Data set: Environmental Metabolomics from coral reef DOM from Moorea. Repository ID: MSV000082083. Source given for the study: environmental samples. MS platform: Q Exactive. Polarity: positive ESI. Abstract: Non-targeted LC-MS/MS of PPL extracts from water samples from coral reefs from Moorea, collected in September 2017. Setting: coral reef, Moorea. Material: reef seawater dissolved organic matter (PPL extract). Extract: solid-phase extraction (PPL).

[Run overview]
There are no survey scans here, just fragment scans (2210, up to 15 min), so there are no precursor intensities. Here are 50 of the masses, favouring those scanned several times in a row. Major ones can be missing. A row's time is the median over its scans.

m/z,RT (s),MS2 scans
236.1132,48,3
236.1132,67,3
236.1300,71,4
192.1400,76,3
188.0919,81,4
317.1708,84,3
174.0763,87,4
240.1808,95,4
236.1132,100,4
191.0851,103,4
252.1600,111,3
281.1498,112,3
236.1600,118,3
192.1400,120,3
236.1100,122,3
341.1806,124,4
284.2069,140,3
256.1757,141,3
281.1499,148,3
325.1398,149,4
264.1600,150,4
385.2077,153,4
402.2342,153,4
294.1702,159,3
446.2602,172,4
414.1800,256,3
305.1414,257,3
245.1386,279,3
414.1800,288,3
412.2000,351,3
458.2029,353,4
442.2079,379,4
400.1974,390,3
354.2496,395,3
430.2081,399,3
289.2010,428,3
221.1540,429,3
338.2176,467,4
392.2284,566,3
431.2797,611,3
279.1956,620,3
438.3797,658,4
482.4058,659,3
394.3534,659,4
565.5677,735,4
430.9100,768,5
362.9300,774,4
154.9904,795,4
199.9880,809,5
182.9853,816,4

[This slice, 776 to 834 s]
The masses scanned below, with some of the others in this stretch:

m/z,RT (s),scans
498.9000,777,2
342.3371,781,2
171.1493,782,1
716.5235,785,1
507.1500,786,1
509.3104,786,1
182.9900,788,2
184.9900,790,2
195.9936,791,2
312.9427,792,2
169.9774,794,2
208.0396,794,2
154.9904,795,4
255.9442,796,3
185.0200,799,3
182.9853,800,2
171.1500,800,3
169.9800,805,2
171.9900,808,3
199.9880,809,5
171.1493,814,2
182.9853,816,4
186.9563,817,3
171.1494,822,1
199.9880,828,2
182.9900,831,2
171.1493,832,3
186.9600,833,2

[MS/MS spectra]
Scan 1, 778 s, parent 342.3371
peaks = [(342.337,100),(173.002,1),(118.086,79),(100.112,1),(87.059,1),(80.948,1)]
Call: The ion is C21H44NO2+.
Annotated peaks: m/z 118.086 C5H12NO2+; m/z 342.337 C21H44NO2+ (precursor)

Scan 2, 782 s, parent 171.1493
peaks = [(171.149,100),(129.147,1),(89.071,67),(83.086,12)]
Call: Ion C9H19N2O+, likely [M+H]+ of C9H18N2O; structure open.
Annotated peaks: m/z 83.086 C6H11+ loss of C3H8N2O; m/z 89.071 C3H9N2O+ loss of C6H10; m/z 171.149 C9H19N2O+ (precursor)

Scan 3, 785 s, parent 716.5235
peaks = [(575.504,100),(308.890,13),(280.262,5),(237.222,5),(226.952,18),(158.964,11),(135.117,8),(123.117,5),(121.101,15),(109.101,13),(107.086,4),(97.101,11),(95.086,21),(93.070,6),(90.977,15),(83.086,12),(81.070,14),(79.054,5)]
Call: [M+H]+ of PE 34:2, C39H74NO8P (rule-based lipid annotation).
Annotated peaks: m/z 79.054 C6H7+; m/z 81.070 C6H9+; m/z 83.086 C6H11+; m/z 93.070 C7H9+; m/z 95.086 C7H11+; m/z 97.101 C7H13+; m/z 107.086 C8H11+; m/z 109.101 C8H13+; m/z 121.101 C9H13+; m/z 123.117 C9H15+; m/z 135.117 C10H15+; m/z 237.222 C16H29O+; m/z 575.504 C37H67O4+ loss of C2H8NO4P

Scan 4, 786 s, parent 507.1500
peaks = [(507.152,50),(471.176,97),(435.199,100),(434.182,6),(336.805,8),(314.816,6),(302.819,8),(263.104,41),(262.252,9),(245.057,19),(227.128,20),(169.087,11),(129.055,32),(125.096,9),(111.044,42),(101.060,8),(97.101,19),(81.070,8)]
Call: Fragments with one fitting formula: 169.087 C9H13O3+, 129.055 C6H9O3+, 125.096 C8H13O+, 111.044 C6H7O2+, 101.060 C5H9O2+, 97.101 C7H13+, 81.070 C6H9+.

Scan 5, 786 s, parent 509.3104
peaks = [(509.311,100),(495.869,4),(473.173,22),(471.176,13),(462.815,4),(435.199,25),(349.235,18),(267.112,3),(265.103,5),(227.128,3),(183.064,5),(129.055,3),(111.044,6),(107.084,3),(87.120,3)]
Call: Fragments with one fitting formula: 129.055 C6H9O3+, 111.044 C6H7O2+.

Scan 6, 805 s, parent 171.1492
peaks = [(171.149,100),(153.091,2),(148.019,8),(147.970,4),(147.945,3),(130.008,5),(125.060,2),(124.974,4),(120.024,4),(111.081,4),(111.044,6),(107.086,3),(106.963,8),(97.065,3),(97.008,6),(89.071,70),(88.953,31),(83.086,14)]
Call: Ion C9H19N2O+, likely [M+H]+ of C9H18N2O; structure open.
Annotated peaks: m/z 83.086 C6H11+ loss of C3H8N2O; m/z 89.071 C3H9N2O+ loss of C6H10; m/z 97.065 C6H9O+ loss of C3H10N2; m/z 107.086 C8H11+; m/z 111.081 C7H11O+ loss of C2H8N2; m/z 171.149 C9H19N2O+ (precursor)

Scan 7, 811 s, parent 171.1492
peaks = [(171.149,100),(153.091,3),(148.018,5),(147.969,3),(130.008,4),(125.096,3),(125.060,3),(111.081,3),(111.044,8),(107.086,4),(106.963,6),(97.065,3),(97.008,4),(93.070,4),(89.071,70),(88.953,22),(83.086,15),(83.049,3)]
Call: Ion C9H19N2O+, likely [M+H]+ of C9H18N2O; structure open.
Annotated peaks: m/z 83.049 C5H7O+ loss of C4H12N2; m/z 83.086 C6H11+ loss of C3H8N2O; m/z 89.071 C3H9N2O+ loss of C6H10; m/z 93.070 C7H9+; m/z 97.065 C6H9O+ loss of C3H10N2; m/z 107.086 C8H11+; m/z 111.081 C7H11O+ loss of C2H8N2; m/z 125.096 C8H13O+ loss of CH6N2; m/z 171.149 C9H19N2O+ (precursor)

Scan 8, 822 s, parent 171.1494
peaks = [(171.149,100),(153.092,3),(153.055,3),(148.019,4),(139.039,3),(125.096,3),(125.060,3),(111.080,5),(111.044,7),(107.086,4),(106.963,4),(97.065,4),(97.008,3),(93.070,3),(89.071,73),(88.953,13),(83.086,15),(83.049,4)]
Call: Ion C9H19N2O+, likely [M+H]+ of C9H18N2O; structure open.
Annotated peaks: m/z 83.049 C5H7O+ loss of C4H12N2; m/z 83.086 C6H11+ loss of C3H8N2O; m/z 89.071 C3H9N2O+ loss of C6H10; m/z 93.070 C7H9+; m/z 97.065 C6H9O+ loss of C3H10N2; m/z 107.086 C8H11+; m/z 111.080 C7H11O+ loss of C2H8N2; m/z 125.096 C8H13O+ loss of CH6N2; m/z 171.149 C9H19N2O+ (precursor)

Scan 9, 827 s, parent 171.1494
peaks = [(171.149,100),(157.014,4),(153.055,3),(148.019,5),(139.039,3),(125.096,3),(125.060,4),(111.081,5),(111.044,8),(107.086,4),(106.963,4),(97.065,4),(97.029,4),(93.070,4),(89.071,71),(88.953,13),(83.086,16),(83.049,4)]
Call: Ion C9H19N2O+, likely [M+H]+ of C9H18N2O; structure open.
Annotated peaks: m/z 83.049 C5H7O+ loss of C4H12N2; m/z 83.086 C6H11+ loss of C3H8N2O; m/z 89.071 C3H9N2O+ loss of C6H10; m/z 93.070 C7H9+; m/z 97.065 C6H9O+ loss of C3H10N2; m/z 107.086 C8H11+; m/z 111.081 C7H11O+ loss of C2H8N2; m/z 125.096 C8H13O+ loss of CH6N2; m/z 171.149 C9H19N2O+ (precursor)

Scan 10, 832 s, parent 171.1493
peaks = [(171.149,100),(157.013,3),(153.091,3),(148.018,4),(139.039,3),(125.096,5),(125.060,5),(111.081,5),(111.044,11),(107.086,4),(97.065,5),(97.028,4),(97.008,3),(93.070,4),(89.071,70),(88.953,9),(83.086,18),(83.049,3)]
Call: Ion C9H19N2O+, likely [M+H]+ of C9H18N2O; structure open.
Annotated peaks: m/z 83.049 C5H7O+ loss of C4H12N2; m/z 83.086 C6H11+ loss of C3H8N2O; m/z 89.071 C3H9N2O+ loss of C6H10; m/z 93.070 C7H9+; m/z 97.065 C6H9O+ loss of C3H10N2; m/z 107.086 C8H11+; m/z 111.081 C7H11O+ loss of C2H8N2; m/z 125.096 C8H13O+ loss of CH6N2; m/z 171.149 C9H19N2O+ (precursor)

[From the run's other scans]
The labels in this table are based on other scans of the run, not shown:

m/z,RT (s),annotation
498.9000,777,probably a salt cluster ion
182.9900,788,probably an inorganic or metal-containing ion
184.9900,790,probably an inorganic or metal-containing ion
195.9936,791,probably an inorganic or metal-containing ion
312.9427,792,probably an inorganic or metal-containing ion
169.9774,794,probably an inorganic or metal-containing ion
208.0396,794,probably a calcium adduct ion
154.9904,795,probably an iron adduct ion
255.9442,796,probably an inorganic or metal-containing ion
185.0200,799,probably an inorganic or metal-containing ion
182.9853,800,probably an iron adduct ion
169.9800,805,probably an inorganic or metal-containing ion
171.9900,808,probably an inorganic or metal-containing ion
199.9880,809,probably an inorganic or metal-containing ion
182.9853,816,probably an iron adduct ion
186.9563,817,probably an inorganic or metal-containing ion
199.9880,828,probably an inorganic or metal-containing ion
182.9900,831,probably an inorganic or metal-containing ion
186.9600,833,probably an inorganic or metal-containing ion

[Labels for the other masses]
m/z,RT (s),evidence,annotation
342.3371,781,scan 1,C21H44NO2+
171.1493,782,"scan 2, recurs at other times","probably C9H18N2O [M+H]+ (perhaps background, or a peak's tail)"
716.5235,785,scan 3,"PE 34:2, C39H74NO8P [M+H]+"
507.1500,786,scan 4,unlabelled
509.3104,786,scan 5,unlabelled
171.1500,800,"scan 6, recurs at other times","probably C9H18N2O [M+H]+ (perhaps background, or a peak's tail)"
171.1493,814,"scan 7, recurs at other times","probably C9H18N2O [M+H]+ (perhaps background, or a peak's tail)"
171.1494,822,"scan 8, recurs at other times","probably C9H18N2O [M+H]+ (perhaps background, or a peak's tail)"
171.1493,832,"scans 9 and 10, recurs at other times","probably C9H18N2O [M+H]+ (perhaps background, or a peak's tail)"